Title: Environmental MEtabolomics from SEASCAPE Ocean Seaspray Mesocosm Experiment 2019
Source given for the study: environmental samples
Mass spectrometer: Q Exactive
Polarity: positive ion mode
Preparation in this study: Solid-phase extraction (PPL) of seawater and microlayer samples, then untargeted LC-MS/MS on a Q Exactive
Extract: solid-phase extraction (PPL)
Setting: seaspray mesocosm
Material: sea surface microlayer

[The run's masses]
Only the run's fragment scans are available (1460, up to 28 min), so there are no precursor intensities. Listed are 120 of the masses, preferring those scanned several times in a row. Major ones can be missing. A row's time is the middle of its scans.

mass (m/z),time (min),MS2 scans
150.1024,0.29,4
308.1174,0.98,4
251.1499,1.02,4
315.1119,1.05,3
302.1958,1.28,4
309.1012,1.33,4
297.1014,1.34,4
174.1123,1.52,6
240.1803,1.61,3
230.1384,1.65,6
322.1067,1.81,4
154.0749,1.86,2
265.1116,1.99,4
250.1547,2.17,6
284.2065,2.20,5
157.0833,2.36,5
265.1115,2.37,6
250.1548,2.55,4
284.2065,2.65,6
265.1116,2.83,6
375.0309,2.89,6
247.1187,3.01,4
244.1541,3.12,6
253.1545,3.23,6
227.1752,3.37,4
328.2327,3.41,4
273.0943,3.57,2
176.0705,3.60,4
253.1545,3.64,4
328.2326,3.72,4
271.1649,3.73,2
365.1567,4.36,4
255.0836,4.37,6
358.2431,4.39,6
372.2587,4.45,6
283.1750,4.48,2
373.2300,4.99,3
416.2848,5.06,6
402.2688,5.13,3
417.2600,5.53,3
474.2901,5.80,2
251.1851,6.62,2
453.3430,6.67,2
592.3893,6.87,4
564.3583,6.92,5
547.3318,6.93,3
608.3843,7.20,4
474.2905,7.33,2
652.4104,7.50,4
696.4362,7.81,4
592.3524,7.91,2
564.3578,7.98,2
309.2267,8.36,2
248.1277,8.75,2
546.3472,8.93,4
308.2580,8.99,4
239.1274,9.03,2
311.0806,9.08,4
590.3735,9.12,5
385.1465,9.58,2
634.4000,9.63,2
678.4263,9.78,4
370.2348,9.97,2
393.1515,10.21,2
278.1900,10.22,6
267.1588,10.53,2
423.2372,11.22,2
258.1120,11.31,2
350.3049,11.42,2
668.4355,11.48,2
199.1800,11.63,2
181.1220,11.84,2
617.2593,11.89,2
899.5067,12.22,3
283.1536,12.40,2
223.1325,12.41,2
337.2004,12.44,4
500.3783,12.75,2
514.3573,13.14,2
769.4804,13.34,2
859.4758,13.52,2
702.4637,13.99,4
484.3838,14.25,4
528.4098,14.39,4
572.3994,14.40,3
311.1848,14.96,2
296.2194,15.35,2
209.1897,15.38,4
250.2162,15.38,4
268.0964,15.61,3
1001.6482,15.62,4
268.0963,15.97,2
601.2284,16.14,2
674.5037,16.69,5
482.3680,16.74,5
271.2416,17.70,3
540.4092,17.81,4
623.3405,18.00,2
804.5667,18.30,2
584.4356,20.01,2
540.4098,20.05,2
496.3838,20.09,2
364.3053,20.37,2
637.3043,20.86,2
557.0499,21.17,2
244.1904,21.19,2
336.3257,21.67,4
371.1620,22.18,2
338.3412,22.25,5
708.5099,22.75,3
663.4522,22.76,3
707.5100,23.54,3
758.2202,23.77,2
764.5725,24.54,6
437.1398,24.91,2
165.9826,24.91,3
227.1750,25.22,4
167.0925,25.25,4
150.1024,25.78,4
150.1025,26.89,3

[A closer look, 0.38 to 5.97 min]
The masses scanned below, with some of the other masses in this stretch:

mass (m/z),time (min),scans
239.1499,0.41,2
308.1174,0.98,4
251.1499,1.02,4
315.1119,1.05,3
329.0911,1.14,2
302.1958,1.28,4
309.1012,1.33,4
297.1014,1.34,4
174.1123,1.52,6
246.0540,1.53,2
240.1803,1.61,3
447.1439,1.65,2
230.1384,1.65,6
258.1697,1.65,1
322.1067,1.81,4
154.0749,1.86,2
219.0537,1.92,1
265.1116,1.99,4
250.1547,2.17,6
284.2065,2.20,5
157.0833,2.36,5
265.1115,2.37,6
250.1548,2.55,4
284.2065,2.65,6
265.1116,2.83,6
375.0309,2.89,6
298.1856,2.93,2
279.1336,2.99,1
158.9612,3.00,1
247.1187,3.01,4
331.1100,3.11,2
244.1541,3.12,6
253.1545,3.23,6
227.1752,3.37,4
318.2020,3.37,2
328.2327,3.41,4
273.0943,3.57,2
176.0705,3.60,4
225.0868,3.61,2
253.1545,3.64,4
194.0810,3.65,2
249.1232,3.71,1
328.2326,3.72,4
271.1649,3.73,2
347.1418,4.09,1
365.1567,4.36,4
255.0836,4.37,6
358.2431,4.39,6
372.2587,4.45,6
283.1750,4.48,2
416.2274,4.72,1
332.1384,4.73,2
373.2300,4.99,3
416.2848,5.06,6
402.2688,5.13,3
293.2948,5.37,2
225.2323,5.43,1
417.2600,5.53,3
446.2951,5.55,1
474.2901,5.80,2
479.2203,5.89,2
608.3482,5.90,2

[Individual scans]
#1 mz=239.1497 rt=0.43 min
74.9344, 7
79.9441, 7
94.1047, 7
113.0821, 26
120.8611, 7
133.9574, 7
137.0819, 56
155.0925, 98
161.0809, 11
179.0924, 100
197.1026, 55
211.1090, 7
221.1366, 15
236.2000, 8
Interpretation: C11H19N4O2+; most likely C11H18N4O2 as [M+H]+. No structure assigned. Confidence 0.89. Class: Organonitrogen compounds.
Peaks: 197.1026 = C8H13N4O2+ | 179.0924 = C8H11N4O+ | 161.0809 = C8H9N4+ | 155.0925 = C6H11N4O+ | 137.0819 = C6H9N4+ | 113.0821 = C4H9N4+

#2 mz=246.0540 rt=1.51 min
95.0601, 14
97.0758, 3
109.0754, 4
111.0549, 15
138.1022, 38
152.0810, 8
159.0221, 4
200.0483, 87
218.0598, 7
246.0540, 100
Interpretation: Formula C8H11N3O4S ([M+H]+), rings plus double bonds: 5. No structure assigned.
Peaks: 246.0540 = C8H12N3O4S+ (precursor) | 200.0483 = C7H10N3O2S+ | 159.0221 = C5H7N2O2S+ | 152.0810 = C7H10N3O+ | 138.1022 = C7H12N3+ | 111.0549 = C5H7N2O+ | 109.0754 = C6H9N2+ | 95.0601 = C5H7N2+

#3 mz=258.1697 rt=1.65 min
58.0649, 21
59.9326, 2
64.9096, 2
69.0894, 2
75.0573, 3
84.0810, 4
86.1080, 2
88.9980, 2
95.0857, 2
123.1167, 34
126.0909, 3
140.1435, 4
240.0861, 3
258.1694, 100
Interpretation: C13H24NO4+; most likely C13H23NO4 as [M+H]+. No structure assigned. Confidence 0.94.
Peaks: 258.1694 = C13H24NO4+ (precursor) | 140.1435 = C9H18N+ | 126.0909 = C7H12NO+ | 123.1167 = C9H15+ | 95.0857 = C7H11+ | 84.0810 = C5H10N+ | 58.0649 = C3H8N+
Chance of each structure for C13H23NO4 [M+H]+: 4-oxo-4-(2,2,6,6-tetramethylpiperidin-4-yl)oxybutanoic acid, CC1(C)CC(OC(=O)CCC(=O)O)CC(C)(C)N1, p=39% | COC(=O)CC(=O)OC1CC(C)(C)NC(C)(C)C1, p=7% | something else, p=54%

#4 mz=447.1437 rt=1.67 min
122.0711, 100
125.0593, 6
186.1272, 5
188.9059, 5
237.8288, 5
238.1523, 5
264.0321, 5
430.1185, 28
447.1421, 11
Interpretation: Small ions: 125.0593 C7H9O2+, 122.0711 C6H8N3+. Formula: undetermined. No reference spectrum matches.

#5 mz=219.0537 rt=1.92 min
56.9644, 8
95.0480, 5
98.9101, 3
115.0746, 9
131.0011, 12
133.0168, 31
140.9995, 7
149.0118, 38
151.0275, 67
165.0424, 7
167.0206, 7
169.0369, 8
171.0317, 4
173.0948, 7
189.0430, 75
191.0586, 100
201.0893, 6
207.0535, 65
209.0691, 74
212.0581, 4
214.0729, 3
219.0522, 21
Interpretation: Reads as calcium adduct ion (CaC7H15O5+). Confidence 0.92.

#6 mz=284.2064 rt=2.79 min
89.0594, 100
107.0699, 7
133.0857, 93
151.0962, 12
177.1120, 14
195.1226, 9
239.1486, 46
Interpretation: Tentatively 3,6,9,12,15-Pentaoxaheptadecan-1-ol, CCOCCOCCOCCOCCOCCO (C12H26O6, [M+NH4]+). Confidence 0.54. Class: Organooxygen compounds.
Peaks: 239.1486 = C10H23O6+ | 195.1226 = C8H19O5+ | 151.0962 = C6H15O4+ | 133.0857 = C6H13O3+ | 107.0699 = C4H11O3+ | 89.0594 = C4H9O2+
Chance of each structure for C12H26O6 [M+NH4]+: 3,6,9,12,15-Pentaoxaheptadecan-1-ol, CCOCCOCCOCCOCCOCCO, p=54% | something else, p=46%

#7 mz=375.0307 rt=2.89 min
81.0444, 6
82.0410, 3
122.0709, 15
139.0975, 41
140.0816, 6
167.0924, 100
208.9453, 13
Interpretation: Formula candidates: C9H13N4NaO9P+, score 0.57; C16H12ClN4O3S+, score 0.28; C15H12N4O4PS+, score 0.10. The first would be C9H13N4O9P as [M+Na]+. Under C9H13N4NaO9P+: assigned ions: 208.9453 C2H3NaO8P+, 167.0924 C7H11N4O+, 140.0816 C6H10N3O+, 139.0975 C6H11N4+, 122.0709 C6H8N3+, 81.0444 C4H5N2+. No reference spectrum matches.

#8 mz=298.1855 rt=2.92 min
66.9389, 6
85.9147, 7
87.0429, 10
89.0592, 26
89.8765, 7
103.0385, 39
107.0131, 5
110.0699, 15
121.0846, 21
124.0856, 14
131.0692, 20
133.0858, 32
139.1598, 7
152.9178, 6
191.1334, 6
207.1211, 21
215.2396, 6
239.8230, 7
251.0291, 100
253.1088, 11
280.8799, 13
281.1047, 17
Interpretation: C12H28NO7+; most likely C12H24O7 as [M+NH4]+. No structure assigned.

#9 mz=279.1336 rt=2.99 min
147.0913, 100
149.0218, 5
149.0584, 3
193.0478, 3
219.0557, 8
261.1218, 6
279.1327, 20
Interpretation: Likely alpha-ribazole, Cc1cc2ncn(C3OC(CO)C(O)C3O)c2cc1C (C14H18N2O4, [M+H]+). This scan alone may not settle the call. Confidence 0.70.
Peaks: 279.1327 = C14H19N2O4+ (precursor) | 261.1218 = C14H17N2O3+ | 147.0913 = C9H11N2+ (*n1cnc2cc(C)c(C)cc21)
Chance of each structure for C14H18N2O4 [M+H]+: alpha-ribazole, Cc1cc2ncn(C3OC(CO)C(O)C3O)c2cc1C, p=70% | something else, p=30%

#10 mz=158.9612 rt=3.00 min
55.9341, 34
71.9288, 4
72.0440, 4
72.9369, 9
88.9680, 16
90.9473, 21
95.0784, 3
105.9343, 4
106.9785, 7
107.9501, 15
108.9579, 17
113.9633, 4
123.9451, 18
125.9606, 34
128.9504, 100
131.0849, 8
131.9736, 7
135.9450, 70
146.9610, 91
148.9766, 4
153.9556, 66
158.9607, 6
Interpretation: Likely inorganic or metal-containing ion. Confidence 0.80.

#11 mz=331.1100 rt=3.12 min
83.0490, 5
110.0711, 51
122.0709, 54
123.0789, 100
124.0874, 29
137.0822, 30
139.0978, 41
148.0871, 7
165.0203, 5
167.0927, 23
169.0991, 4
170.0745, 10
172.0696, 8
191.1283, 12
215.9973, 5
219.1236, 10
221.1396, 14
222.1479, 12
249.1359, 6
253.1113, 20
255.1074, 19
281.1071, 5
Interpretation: Small ions: 122.0709 C6H8N3+, 110.0711 C5H8N3+. Formula: undetermined. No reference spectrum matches.

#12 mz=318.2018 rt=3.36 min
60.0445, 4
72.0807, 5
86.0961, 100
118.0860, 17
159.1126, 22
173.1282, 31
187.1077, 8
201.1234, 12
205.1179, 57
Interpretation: C14H28N3O5+; most likely C14H27N3O5 as [M+H]+. No structure assigned. Confidence 1.00. Class: Polypeptides.
Peaks: 205.1179 = C8H17N2O4+ | 201.1234 = C9H17N2O3+ | 187.1077 = C8H15N2O3+ | 173.1282 = C8H17N2O2+ | 159.1126 = C7H15N2O2+ | 118.0860 = C5H12NO2+ | 86.0961 = C5H12N+ | 72.0807 = C4H10N+ | 60.0445 = C2H6NO+
Chance of each structure for C14H27N3O5 [M+H]+: Ile-Ser-Val, CCC(C)C(N)C(=O)NC(CO)C(=O)NC(C(=O)O)C(C)C, p=44% | something else, p=56%

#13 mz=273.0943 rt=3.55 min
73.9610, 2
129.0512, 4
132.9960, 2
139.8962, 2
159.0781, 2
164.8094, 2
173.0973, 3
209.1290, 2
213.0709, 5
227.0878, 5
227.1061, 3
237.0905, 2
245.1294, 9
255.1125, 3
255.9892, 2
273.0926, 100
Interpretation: Ion formula probably C10H18NaO7+. This scan alone may not settle the call.

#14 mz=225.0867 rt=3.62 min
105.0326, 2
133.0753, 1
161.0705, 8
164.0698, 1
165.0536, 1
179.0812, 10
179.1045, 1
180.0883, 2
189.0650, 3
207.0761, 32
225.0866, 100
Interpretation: C10H13N2O4+; most likely C10H12N2O4 as [M+H]+. No structure assigned. Confidence 0.91.
Peaks: 225.0866 = C10H13N2O4+ (precursor) | 207.0761 = C10H11N2O3+ | 189.0650 = C10H9N2O2+ | 179.0812 = C9H11N2O2+ | 161.0705 = C9H9N2O+ | 133.0753 = C8H9N2+ | 105.0326 = C7H5O+
Chance of each structure for C10H12N2O4 [M+H]+: 3-[5-(2-carboxyethyl)pyrazin-2-yl]propanoic acid, O=C(O)CCc1cnc(CCC(=O)O)cn1, p=23% | something else, p=77%

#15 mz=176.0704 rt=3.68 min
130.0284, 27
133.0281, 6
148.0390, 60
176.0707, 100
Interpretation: Tentatively 2-ethylisoindole-1,3-dione, CCN1C(=O)c2ccccc2C1=O (C10H9NO2, [M+H]+). Confidence 0.57.
Peaks: 176.0707 = C10H10NO2+ (precursor) | 148.0390 = C8H6NO2+ | 133.0281 = C8H5O2+
Chance of each structure for C10H9NO2 [M+H]+: 2-ethylisoindole-1,3-dione, CCN1C(=O)c2ccccc2C1=O, p=57% | something else, p=43%

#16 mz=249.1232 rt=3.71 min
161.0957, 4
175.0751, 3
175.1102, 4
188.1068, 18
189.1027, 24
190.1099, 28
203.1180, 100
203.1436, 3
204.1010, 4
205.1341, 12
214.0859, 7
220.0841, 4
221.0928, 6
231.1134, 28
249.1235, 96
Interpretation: C13H17N2O3+; most likely C13H16N2O3 as [M+H]+. No structure assigned. Confidence 0.70.
Peaks: 249.1235 = C13H17N2O3+ (precursor) | 214.0859 = C13H12NO2+ | 203.1180 = C12H15N2O+ | 190.1099 = C11H14N2O+• | 188.1068 = C12H14NO+

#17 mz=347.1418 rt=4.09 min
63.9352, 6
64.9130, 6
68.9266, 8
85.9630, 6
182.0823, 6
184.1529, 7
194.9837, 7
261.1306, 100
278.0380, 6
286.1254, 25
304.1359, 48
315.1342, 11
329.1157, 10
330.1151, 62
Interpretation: Neutral losses: NH3 to 330.1151, HNCO to 304.1359. Formula candidates: C18H23N2O3S+, score 0.82; C12H24N2NaO8+, score 0.18. The first would be C18H22N2O3S as [M+H]+. Under C18H23N2O3S+: fragment formulas: 330.1151 C18H20NO3S+, 304.1359 C17H22NO2S+, 286.1254 C17H20NOS+, 261.1306 C16H21OS+. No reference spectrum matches.

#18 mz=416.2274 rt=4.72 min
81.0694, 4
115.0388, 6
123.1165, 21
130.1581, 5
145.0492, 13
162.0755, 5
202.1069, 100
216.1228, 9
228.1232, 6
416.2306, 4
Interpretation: C20H34NO8+; most likely C20H33NO8 as [M+H]+. No structure assigned. Confidence 0.94.
Peaks: 416.2306 = C20H34NO8+ (precursor) | 228.1232 = C11H18NO4+ | 216.1228 = C10H18NO4+ | 202.1069 = C9H16NO4+ | 162.0755 = C6H12NO4+ | 145.0492 = C6H9O4+ | 130.1581 = C8H20N+ | 123.1165 = C9H15+ | 115.0388 = C5H7O3+ | 81.0694 = C6H9+
Chance of each structure for C20H33NO8 [M+H]+: COC(=O)CCC(=O)OC1CC(C)(C)N(CCOC(=O)CCC(=O)O)C(C)(C)C1 (in silico), p=21% | something else, p=79%

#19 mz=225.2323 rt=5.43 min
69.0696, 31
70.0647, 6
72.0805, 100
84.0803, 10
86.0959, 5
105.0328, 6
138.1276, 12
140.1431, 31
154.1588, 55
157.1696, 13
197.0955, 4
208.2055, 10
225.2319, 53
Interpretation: Composition C14H29N2+; not identified further. Confidence 1.00. Class: Organonitrogen compounds.
Peaks: 225.2319 = C14H29N2+ (precursor) | 208.2055 = C14H26N+ | 157.1696 = C9H21N2+ | 154.1588 = C10H20N+ | 140.1431 = C9H18N+ | 138.1276 = C9H16N+ | 86.0959 = C5H12N+ | 84.0803 = C5H10N+ | 72.0805 = C4H10N+ | 70.0647 = C4H8N+ | 69.0696 = C5H9+

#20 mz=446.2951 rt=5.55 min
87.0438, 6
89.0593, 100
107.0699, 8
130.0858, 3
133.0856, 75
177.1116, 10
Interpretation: C19H44NO10+; most likely C19H40O10 as [M+NH4]+. No structure assigned. Confidence 0.98. Class: Organooxygen compounds.
Peaks: 177.1116 = C8H17O4+ | 133.0856 = C6H13O3+ | 107.0699 = C4H11O3+ | 89.0593 = C4H9O2+ | 87.0438 = C4H7O2+
Chance of each structure for C19H40O10 [M+NH4]+: CC(O)COCCOCCOCCOCCOCCOCCOCCOCCO, p=27% | CC(CO)OCCOCCOCCOCCOCCOCCOCCOCCO (in silico), p=9% | nonaethylene glycol monomethyl ether, COCCOCCOCCOCCOCCOCCOCCOCCOCCO, p=7% | OCCCOCCOCCOCCOCCOCCOCCOCCOCCO (in silico), p=4% | something else, p=53%

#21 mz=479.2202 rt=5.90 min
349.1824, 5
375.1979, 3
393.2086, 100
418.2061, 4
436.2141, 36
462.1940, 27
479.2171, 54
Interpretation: Best formula C24H31NO6S as [M+NH4]+; not identified further.
Peaks: 479.2171 = C24H35N2O6S+ (precursor) | 462.1940 = C24H32NO6S+ | 436.2141 = C23H34NO5S+ | 393.2086 = C22H33O4S+ | 349.1824 = C20H29O3S+

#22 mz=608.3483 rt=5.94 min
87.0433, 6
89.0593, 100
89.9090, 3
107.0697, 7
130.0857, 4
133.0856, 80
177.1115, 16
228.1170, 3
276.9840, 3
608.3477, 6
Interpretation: C25H54NO15+; most likely C25H50O15 as [M+NH4]+. No structure assigned. Confidence 0.89. Class: Organooxygen compounds.
Peaks: 608.3477 = C25H54NO15+ (precursor) | 177.1115 = C8H17O4+ | 133.0856 = C6H13O3+ | 107.0697 = C4H11O3+ | 89.0593 = C4H9O2+ | 87.0433 = C4H7O2+
Chance of each structure for C25H50O15 [M+NH4]+: OCCOCCOCCOCCOCCOCCOCCOCCOCCOCCOC1OCC(O)C(O)C1O (in silico), p=13% | OCCOCCOCCOCCOCCOCCOCCOCCOCCOCCOC1OC(CO)C(O)C1O (in silico), p=6% | O=C(O)OCCOCCOCCOCCOCCOCCOCCOCCOCCOCCOCCOCCO, p=4% | something else, p=77%

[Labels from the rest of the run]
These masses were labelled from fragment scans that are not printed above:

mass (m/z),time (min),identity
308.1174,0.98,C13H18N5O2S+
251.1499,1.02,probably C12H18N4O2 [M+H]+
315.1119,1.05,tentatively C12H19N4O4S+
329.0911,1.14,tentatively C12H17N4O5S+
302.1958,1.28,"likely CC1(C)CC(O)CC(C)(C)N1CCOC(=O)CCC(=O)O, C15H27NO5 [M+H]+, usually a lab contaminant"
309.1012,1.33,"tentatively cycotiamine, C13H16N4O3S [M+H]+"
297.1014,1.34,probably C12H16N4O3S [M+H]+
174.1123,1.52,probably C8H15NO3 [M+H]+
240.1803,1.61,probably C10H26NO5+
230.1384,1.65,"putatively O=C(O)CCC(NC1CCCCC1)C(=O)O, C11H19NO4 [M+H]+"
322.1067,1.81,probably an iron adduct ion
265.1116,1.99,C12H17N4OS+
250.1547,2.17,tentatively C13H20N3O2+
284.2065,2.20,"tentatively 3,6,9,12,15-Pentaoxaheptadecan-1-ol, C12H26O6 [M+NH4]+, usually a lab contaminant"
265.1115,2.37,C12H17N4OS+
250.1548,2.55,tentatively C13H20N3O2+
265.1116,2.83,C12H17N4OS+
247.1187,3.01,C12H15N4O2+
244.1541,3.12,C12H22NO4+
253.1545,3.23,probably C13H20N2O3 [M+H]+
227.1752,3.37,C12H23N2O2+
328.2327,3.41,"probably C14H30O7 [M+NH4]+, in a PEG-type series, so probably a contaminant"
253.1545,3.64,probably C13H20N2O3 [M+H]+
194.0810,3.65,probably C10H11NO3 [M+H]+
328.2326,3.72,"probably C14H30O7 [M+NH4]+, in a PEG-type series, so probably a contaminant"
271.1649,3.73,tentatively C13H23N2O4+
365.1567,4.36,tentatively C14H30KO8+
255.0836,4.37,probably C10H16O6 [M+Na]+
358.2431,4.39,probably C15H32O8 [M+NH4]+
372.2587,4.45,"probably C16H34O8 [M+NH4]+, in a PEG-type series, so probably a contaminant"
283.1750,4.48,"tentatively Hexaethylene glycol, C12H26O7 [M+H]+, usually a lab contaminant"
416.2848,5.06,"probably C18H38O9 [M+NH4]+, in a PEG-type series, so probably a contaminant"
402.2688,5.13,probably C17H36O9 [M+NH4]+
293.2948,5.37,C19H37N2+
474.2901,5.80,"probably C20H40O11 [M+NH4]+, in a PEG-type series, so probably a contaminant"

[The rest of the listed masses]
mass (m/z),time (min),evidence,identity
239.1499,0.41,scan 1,probably C11H18N4O2 [M+H]+
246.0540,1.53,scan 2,probably C8H11N3O4S [M+H]+
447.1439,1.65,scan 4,unlabelled
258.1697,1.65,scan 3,probably C13H23NO4 [M+H]+
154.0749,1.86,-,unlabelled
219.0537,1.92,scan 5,probably a calcium adduct ion
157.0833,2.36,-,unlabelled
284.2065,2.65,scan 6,"tentatively 3,6,9,12,15-Pentaoxaheptadecan-1-ol, C12H26O6 [M+NH4]+, usually a lab contaminant"
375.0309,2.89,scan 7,unlabelled
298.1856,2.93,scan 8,"probably C12H24O7 [M+NH4]+, in a PEG-type series, so probably a contaminant"
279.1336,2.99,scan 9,"likely alpha-ribazole, C14H18N2O4 [M+H]+"
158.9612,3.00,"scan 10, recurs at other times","probably an inorganic or metal-containing ion (perhaps background, or a peak's tail)"
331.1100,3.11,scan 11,unlabelled
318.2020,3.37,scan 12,probably C14H27N3O5 [M+H]+
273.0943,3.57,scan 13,tentatively C10H18NaO7+
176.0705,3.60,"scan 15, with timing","tentatively 2-ethylisoindole-1,3-dione, C10H9NO2 [M+H]+, though it may just be [M+H-H2O]+ of the molecule that gives 194.0810 (C10H11NO3)"
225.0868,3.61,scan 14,probably C10H12N2O4 [M+H]+
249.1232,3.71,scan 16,probably C13H16N2O3 [M+H]+
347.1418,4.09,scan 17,unlabelled
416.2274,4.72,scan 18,probably C20H33NO8 [M+H]+
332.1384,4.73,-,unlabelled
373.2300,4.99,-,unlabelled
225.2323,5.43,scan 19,C14H29N2+
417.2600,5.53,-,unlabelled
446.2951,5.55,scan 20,probably C19H40O10 [M+NH4]+
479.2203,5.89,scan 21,probably C24H31NO6S [M+NH4]+
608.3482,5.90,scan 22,probably C25H50O15 [M+NH4]+